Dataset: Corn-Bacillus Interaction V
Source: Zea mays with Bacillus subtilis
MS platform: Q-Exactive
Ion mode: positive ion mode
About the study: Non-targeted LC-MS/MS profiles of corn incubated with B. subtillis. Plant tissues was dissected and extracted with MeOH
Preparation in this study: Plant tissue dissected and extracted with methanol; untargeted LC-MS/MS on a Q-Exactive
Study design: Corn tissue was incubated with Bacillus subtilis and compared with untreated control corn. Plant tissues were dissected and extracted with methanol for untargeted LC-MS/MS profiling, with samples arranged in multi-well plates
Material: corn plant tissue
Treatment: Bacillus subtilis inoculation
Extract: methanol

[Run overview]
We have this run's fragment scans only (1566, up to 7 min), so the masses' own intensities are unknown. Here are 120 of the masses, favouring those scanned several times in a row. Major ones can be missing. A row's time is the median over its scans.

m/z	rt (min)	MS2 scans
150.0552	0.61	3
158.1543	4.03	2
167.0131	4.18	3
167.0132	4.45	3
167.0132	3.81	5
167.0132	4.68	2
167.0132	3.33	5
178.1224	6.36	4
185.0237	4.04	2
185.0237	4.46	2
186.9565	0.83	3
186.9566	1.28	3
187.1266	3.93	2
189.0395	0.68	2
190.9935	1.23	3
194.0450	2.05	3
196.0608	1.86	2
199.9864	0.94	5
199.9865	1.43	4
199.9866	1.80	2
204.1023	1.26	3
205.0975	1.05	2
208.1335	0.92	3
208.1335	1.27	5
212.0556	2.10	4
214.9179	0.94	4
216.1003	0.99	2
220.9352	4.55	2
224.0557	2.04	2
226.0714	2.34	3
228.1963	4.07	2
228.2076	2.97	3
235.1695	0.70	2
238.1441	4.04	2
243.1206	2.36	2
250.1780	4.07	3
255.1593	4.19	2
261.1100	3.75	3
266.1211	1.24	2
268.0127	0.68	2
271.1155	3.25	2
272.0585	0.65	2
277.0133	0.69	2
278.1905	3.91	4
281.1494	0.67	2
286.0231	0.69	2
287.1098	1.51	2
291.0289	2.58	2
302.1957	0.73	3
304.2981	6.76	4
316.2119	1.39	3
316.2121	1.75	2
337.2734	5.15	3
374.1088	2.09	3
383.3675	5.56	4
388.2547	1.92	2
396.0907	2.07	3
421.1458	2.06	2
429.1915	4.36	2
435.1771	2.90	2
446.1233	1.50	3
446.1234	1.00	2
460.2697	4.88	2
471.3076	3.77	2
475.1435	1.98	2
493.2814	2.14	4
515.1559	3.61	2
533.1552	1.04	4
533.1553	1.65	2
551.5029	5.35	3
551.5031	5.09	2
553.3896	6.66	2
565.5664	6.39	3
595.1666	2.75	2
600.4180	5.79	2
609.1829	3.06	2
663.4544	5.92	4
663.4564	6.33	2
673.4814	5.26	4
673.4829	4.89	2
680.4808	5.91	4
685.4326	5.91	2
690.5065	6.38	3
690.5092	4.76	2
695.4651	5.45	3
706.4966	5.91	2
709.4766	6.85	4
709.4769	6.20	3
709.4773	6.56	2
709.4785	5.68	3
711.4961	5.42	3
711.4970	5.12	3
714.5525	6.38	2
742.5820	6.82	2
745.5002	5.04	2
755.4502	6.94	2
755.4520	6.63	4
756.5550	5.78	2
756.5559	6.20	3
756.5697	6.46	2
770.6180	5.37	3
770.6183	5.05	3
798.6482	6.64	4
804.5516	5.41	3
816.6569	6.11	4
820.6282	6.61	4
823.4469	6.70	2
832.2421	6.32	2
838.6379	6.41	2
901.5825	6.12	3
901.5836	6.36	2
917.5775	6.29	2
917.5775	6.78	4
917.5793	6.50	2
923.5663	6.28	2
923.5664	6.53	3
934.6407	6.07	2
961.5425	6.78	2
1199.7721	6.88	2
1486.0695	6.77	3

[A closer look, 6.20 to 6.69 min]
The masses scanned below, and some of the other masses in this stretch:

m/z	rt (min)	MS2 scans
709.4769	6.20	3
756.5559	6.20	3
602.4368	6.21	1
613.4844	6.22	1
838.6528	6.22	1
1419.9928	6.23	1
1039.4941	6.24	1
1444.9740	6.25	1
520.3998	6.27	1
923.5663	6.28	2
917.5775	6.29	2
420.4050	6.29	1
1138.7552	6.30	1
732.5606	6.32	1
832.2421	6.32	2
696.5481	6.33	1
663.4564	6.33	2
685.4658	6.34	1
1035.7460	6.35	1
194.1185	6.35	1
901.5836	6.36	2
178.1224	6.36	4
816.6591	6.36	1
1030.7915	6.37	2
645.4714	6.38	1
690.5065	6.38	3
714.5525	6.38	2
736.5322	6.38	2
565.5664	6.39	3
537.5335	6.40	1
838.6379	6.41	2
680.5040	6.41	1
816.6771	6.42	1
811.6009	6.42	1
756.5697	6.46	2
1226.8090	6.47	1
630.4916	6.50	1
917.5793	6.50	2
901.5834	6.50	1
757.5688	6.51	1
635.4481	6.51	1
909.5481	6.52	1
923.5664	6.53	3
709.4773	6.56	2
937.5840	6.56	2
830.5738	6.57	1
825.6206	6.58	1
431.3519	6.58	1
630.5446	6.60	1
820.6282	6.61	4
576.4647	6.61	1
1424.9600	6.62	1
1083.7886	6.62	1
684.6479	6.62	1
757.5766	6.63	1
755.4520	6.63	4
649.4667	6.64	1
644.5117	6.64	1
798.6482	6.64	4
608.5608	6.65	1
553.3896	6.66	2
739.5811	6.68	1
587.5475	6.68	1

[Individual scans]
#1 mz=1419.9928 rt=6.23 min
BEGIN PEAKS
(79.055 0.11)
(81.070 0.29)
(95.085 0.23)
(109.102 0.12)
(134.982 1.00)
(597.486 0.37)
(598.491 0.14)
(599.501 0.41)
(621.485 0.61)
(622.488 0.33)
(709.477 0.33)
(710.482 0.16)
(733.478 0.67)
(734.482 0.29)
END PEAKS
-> Fragments with one fitting formula: 95.085 C7H11+, 81.070 C6H9+. No formula scored well. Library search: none.

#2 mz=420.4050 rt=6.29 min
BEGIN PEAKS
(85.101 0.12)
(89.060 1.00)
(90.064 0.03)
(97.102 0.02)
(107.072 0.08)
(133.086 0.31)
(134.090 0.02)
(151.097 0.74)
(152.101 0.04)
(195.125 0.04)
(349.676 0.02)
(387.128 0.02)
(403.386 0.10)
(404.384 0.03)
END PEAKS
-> [M+NH4]+ of C24H50O4; a weak lead is 2-[2-(2-octadecoxyethoxy)ethoxy]ethanol, CCCCCCCCCCCCCCCCCCOCCOCCOCCO or something close to it.
Annotated peaks: 85.101 C6H13+ | 151.097 C6H15O4+

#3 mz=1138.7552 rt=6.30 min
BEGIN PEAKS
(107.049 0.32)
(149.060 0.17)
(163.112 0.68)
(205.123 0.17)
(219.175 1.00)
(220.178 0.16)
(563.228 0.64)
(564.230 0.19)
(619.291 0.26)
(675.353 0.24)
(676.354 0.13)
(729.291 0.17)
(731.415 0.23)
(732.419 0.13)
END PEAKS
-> Ion formula probably C69H104NO12+.
Chance of each structure for C69H100O12 [M+NH4]+: CC(C)(C)c1cc(CCC(=O)OC(OC(=O)CCc2cc(C(C)(C)C)c(O)c(C(C)(C)C)c2)(OC(=O)CCc2cc(C(C)(C)C)c(O)c(C(C)(C)C)c2)OC(=O)CCc2cc(C(C)(C)C)c(O)c(C(C)(C)C)c2)cc(C(C)(C)C)c1O (0.11) | CC(C)(C)c1cc(CCC(=O)OCC(COC(=O)CCc2cc(C(C)(C)C)c(O)c(C(C)(C)C)c2)(COC(=O)CCc2cc(C(C)(C)C)c(O)c(C(C)(C)C)c2)COC(=O)CCc2cc(C(C)(C)C)c(O)c(C(C)(C)C)c2)ccc1O (0.09) | other (0.80)
Annotated peaks: 107.049 C7H7O+ | 149.060 C9H9O2+ | 163.112 C11H15O+ | 205.123 C13H17O2+ | 219.175 C15H23O+ | 675.353 C40H51O9+ | 729.291 C41H45O12+ | 731.415 C44H59O9+

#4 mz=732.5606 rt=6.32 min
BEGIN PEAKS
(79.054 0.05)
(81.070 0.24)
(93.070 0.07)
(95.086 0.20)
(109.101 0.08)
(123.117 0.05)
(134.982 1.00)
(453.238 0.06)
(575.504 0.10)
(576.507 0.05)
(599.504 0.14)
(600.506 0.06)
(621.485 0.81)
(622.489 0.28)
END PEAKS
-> Fragments with one fitting formula: 109.101 C8H13+, 95.086 C7H11+, 93.070 C7H9+, 81.070 C6H9+. No formula scored well. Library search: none.

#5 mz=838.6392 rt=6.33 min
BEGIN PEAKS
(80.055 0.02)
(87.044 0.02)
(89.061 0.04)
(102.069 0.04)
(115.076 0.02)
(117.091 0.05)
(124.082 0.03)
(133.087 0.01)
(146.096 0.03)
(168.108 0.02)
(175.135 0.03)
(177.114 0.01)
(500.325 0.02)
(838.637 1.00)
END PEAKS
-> Likely the lipid HexCer 40:1;O4 (C46H89NO10, [M+Na]+). Another ion of the same compound would help confirm this.
Annotated peaks: 87.044 C4H7O2+ | 115.076 C6H11O2+ | 117.091 C6H13O2+ | 175.135 C12H17N+• | 838.637 C46H89NNaO10+ precursor

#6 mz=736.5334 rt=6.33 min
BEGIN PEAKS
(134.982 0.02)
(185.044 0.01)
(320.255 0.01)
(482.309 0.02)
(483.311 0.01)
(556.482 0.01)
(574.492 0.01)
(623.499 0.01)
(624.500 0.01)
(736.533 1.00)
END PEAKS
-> Ion formula probably C40H75NNaO9+.
Annotated peaks: 185.044 C8H9O5+ | 320.255 C18H35NNaO2+ | 482.309 C24H45NNaO7+ | 736.533 C40H75NNaO9+ precursor

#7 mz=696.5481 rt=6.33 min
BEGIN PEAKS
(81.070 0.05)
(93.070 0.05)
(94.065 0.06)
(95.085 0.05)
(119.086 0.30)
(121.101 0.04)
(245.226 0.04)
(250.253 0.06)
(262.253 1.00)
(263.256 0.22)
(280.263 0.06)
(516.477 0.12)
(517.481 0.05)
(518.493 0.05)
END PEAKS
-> Fragments with one fitting formula: 119.086 C9H11+, 95.085 C7H11+, 94.065 C6H8N+, 93.070 C7H9+, 81.070 C6H9+. No formula scored well. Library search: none.

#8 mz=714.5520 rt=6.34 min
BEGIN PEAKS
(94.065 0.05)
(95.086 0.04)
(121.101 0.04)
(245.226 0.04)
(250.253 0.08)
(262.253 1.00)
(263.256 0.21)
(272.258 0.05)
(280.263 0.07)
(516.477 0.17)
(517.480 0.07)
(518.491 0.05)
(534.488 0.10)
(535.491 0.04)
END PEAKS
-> Tentatively the lipid HexCer 34:2;O3 (C40H75NO9, [M+H]+).
Annotated peaks: 94.065 C6H8N+ | 95.086 C7H11+ | 121.101 C9H13+ | 245.226 C18H29+ | 250.253 C17H32N+ | 262.253 C18H32N+ | 272.258 C16H34NO2+ | 280.263 C18H34NO+ | 516.477 C34H62NO2+ | 534.488 C34H64NO3+

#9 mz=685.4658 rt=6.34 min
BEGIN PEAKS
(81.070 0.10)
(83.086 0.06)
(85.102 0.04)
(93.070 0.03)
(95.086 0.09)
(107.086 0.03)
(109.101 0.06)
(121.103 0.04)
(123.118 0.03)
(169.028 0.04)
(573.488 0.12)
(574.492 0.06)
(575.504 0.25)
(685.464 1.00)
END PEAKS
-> Fragments with one fitting formula: 109.101 C8H13+, 107.086 C8H11+, 95.086 C7H11+, 93.070 C7H9+, 81.070 C6H9+. No formula scored well. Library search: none.

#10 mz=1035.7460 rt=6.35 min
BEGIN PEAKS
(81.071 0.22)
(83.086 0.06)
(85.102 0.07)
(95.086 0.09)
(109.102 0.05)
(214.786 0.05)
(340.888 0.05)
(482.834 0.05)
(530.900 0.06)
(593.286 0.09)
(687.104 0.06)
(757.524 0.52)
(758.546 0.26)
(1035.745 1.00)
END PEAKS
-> Fragments with one fitting formula: 95.086 C7H11+, 85.102 C6H13+, 83.086 C6H11+. No formula scored well. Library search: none.

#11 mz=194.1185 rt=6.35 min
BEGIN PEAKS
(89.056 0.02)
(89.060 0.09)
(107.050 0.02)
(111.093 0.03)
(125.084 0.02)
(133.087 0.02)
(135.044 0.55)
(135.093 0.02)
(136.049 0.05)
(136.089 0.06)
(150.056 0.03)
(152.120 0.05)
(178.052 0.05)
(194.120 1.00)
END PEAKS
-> Mass differences fit C3H9N to 135.044. Fragments with one fitting formula: 89.060 C4H9O2+. Ranked ion formulas (unconfirmed): C11H16NO2+ 0.31. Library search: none.

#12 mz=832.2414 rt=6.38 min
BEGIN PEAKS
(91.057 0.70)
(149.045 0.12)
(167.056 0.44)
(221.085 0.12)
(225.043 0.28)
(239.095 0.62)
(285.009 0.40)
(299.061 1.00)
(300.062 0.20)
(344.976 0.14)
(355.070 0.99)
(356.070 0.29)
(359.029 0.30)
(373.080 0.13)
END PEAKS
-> Reads as siloxane background ion.

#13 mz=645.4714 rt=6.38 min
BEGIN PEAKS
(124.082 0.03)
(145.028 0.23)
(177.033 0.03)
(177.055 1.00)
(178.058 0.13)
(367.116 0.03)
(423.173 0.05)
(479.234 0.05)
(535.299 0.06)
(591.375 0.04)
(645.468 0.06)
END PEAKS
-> Ion C37H66NaO7+, likely [M+Na]+ of C37H66O7; structure open. Another ion of the same compound would help confirm this.
Annotated peaks: 145.028 C9H5O2+ | 177.055 C10H9O3+ | 645.468 C37H66NaO7+ precursor

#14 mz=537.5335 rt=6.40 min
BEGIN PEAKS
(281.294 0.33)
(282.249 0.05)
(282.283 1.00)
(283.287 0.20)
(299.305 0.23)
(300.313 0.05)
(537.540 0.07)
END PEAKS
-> The ion is C34H69N2O2+. Much of the strong signal is not assigned to this ion.

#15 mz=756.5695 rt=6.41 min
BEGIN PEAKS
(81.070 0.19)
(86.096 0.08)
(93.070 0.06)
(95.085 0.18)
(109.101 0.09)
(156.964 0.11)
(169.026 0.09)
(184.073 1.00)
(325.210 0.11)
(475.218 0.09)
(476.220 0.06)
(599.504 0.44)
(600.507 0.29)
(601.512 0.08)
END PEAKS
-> Fragments with one fitting formula: 109.101 C8H13+, 95.085 C7H11+, 93.070 C7H9+, 86.096 C5H12N+, 81.070 C6H9+. No formula scored well. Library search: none.

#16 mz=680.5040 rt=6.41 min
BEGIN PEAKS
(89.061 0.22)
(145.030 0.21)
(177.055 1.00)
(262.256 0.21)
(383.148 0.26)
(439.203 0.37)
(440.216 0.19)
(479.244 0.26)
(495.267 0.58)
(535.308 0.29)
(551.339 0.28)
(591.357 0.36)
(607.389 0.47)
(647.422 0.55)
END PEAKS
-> No formula scored well. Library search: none.

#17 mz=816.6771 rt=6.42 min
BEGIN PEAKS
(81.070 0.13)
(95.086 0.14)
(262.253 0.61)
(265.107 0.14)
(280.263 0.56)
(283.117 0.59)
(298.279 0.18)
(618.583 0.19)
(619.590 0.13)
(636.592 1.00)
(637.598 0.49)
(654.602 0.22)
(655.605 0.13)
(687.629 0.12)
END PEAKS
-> Fragments with one fitting formula: 95.086 C7H11+, 81.070 C6H9+. No formula scored well. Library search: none.

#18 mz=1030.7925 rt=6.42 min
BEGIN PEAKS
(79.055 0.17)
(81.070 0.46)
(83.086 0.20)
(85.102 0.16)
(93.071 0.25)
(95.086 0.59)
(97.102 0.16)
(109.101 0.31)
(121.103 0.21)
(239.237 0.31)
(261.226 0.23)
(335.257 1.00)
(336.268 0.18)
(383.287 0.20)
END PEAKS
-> Fragments with one fitting formula: 109.101 C8H13+, 95.086 C7H11+, 81.070 C6H9+. No formula scored well. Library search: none.

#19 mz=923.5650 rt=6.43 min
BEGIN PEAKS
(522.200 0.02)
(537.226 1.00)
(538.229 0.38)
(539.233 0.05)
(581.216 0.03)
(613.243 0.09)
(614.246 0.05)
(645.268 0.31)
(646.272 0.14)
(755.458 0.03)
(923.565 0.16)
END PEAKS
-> Ion formula probably C56H76N4NaO6+. Another ion of the same compound would help confirm this.
Annotated peaks: 613.243 C35H34N4NaO5+ | 645.268 C36H38N4NaO6+ | 923.565 C56H76N4NaO6+ precursor

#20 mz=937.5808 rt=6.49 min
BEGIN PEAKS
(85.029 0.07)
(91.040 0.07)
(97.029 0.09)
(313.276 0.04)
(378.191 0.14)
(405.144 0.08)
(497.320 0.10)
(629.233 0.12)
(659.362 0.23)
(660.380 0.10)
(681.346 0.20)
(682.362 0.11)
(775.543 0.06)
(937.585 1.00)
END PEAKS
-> Fragments with one fitting formula: 91.040 C3H7O3+. No formula scored well. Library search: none.

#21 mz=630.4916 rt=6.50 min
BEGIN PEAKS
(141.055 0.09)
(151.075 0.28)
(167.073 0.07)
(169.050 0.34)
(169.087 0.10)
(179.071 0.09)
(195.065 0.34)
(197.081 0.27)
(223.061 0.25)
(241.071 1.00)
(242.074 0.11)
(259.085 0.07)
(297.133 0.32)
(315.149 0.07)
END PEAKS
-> Ion C35H68NO8+, likely [M+NH4]+ of C35H64O8; structure open.
Annotated peaks: 141.055 C7H9O3+ | 151.075 C9H11O2+ | 169.050 C8H9O4+ | 169.087 C9H13O3+ | 179.071 C10H11O3+ | 195.065 C10H11O4+ | 197.081 C10H13O4+ | 223.061 C11H11O5+ | 241.071 C11H13O6+ | 297.133 C15H21O6+

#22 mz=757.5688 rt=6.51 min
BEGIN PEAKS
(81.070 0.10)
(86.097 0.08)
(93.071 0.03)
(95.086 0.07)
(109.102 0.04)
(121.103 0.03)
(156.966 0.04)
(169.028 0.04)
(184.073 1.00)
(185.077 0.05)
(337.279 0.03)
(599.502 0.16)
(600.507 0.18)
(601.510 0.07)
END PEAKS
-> Fragments with one fitting formula: 95.086 C7H11+, 86.097 C5H12N+, 81.070 C6H9+. No formula scored well. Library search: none.

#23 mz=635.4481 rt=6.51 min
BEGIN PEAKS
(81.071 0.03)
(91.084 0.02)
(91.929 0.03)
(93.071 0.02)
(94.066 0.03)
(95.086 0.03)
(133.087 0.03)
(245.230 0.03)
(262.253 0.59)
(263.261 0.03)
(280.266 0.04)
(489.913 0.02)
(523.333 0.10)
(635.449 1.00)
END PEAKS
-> Comes out with scan 21, and the two masses fit one molecule, C35H64O8, as [M+NH4]+ there and [M+Na]+ here. The ion is then C35H64NaO8+.

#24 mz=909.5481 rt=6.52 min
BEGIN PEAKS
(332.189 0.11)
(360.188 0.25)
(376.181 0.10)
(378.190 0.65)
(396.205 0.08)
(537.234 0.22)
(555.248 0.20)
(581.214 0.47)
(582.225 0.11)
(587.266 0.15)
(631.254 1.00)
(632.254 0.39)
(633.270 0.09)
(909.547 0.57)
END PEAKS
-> Ion formula probably C55H74N4NaO6+. Another ion of the same compound would help confirm this.
Annotated peaks: 332.189 C22H24N2O+• | 360.188 C28H24+• | 376.181 C26H22N3+ | 378.190 C18H29NNaO6+ | 396.205 C24H27N3NaO+ | 537.234 C31H34N2NaO5+ | 581.214 C34H30N4NaO4+ | 582.225 C36H33NNaO5+ | 587.266 C36H35N4O4+ | 909.547 C55H74N4NaO6+ precursor

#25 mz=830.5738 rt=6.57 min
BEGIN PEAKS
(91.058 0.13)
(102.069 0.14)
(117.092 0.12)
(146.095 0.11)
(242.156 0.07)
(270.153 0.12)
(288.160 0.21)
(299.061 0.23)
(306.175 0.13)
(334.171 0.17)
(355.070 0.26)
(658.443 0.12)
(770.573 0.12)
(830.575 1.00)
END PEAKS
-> Fragments with one fitting formula: 117.092 C6H13O2+. No formula scored well. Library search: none.

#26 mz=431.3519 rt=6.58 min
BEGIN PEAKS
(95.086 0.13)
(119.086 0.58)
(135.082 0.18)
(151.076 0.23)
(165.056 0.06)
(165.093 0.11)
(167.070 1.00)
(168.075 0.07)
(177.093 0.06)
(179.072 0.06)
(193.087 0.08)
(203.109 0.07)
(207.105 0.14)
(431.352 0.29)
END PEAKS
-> Ion formula probably C28H47O3+. A better scan would help confirm this.
Chance of each structure for C28H46O3 [M+H]+: CC(=CCC1=C(O)C(C)=C(C)C(=O)C1=O)CCCC(C)CCCC(C)CCCC(C)C (0.10) | CC1=C(C)C2=C(CCC(C)(CCCC(C)CCCC(C)CCCC(C)C)O2)C(=O)C1=O (0.09) | other (0.81)
Annotated peaks: 95.086 C7H11+ | 119.086 C9H11+ | 151.076 C9H11O2+ | 167.070 C9H11O3+ | 431.352 C28H47O3+ precursor

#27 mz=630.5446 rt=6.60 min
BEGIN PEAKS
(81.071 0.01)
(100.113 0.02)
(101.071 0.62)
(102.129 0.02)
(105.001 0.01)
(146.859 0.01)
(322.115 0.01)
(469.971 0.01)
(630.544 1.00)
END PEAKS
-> The ion is C38H73NNaO4+. Another ion of the same compound would help confirm this.

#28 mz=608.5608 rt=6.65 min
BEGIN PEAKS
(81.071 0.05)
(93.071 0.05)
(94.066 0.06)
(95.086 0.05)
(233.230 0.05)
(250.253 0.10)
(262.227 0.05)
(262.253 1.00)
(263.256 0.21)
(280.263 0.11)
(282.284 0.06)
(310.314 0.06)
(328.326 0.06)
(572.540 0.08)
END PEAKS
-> Tentatively the lipid Cer 38:2;O3 (C38H73NO4, [M+H]+).
Annotated peaks: 81.071 C6H9+ | 93.071 C7H9+ | 94.066 C6H8N+ | 95.086 C7H11+ | 250.253 C17H32N+ | 262.253 C18H32N+ | 280.263 C18H34NO+ | 572.540 C38H70NO2+ loss of 2 H2O

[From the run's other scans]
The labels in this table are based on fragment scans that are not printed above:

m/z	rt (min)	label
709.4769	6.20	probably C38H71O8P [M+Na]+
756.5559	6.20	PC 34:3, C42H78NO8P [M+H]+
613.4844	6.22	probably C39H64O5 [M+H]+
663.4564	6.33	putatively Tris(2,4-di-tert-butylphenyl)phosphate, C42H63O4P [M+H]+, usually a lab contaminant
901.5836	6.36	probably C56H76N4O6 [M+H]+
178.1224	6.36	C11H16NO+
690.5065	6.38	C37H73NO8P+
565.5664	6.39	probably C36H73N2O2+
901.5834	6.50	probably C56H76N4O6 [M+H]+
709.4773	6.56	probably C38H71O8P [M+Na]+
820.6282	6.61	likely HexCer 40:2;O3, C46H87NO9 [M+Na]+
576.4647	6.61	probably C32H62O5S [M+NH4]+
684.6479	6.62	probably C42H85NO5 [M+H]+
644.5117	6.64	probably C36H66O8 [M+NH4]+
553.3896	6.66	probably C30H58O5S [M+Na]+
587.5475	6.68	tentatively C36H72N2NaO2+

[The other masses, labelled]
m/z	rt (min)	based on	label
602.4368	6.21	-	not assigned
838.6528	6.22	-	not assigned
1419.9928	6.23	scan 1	not assigned
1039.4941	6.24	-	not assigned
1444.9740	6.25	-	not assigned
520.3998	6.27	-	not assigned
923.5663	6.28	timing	probably [M+Na]+ of the molecule that gives 901.5836 (C56H76N4O6)
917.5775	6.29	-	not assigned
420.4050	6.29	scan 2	tentatively 2-[2-(2-octadecoxyethoxy)ethoxy]ethanol or an isomer, C24H50O4 [M+NH4]+, usually a lab contaminant
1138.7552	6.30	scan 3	tentatively C69H104NO12+
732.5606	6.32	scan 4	not assigned
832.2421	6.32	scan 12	probably a siloxane background ion
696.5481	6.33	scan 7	not assigned
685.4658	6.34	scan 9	not assigned
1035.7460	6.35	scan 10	not assigned
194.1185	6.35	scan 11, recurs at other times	not assigned (perhaps background, or a peak's tail)
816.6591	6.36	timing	probably [M+H]+ of the molecule that gives 838.6379 (likely HexCer 40:1;O4)
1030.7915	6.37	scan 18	not assigned
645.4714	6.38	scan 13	probably C37H66O7 [M+Na]+
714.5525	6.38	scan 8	tentatively HexCer 34:2;O3, C40H75NO9 [M+H]+
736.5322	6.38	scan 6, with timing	probably [M+Na]+ of the molecule that gives 714.5525 (tentatively HexCer 34:2;O3)
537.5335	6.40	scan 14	probably C34H69N2O2+ (the spectrum may be mixed)
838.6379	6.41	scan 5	likely HexCer 40:1;O4, C46H89NO10 [M+Na]+
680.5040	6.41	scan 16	not assigned
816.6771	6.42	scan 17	not assigned
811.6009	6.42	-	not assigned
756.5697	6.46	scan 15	not assigned
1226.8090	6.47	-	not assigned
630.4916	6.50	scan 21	probably C35H64O8 [M+NH4]+
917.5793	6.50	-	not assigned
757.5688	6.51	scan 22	not assigned
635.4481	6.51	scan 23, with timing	probably [M+Na]+ of the molecule that gives 630.4916 (C35H64O8)
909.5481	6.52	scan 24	tentatively C55H74N4NaO6+
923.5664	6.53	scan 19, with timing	probably [M+Na]+ of the molecule that gives 901.5834 (C56H76N4O6)
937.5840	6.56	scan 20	not assigned
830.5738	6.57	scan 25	not assigned
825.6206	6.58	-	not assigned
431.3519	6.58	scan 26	tentatively C28H47O3+
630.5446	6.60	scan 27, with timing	probably [M+Na]+ of the molecule that gives 608.5608 (tentatively Cer 38:2;O3)
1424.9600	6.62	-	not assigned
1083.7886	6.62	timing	probably [2M+Na]+ of the molecule that gives 553.3896 (C30H58O5S)
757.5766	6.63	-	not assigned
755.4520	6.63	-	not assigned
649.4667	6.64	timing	probably [M+Na]+ of the molecule that gives 644.5117 (C36H66O8)
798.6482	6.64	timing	probably [M+H]+ of the molecule that gives 820.6282 (likely HexCer 40:2;O3)
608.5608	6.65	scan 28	tentatively Cer 38:2;O3, C38H73NO4 [M+H]+
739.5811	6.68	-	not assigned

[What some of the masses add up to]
- At 6.36 min, 2 masses probably come from one molecule, C56H76N4O6: 901.5836 [M+H]+ and 923.5663 [M+Na]+.
- At 6.38 min, 2 masses probably come from one molecule, tentatively HexCer 34:2;O3 (C40H75NO9): 714.5525 [M+H]+ and 736.5322 [M+Na]+.
- At 6.41 min, 2 masses probably come from one molecule, likely HexCer 40:1;O4 (C46H89NO10): 838.6379 [M+Na]+ and 816.6591 [M+H]+.
- At 6.50 min, 2 masses probably come from one molecule, C35H64O8: 630.4916 [M+NH4]+ and 635.4481 [M+Na]+.
- At 6.50 min, 2 masses probably come from one molecule, C56H76N4O6: 901.5834 [M+H]+ and 923.5664 [M+Na]+.
- At 6.61 min, 2 masses probably come from one molecule, likely HexCer 40:2;O3 (C46H87NO9): 820.6282 [M+Na]+ and 798.6482 [M+H]+.
- At 6.64 min, 2 masses probably come from one molecule, C36H66O8: 644.5117 [M+NH4]+ and 649.4667 [M+Na]+.
- At 6.65 min, 2 masses probably come from one molecule, tentatively Cer 38:2;O3 (C38H73NO4): 608.5608 [M+H]+ and 630.5446 [M+Na]+.
- At 6.66 min, 2 masses probably come from one molecule, C30H58O5S: 553.3896 [M+Na]+ and 1083.7886 [2M+Na]+.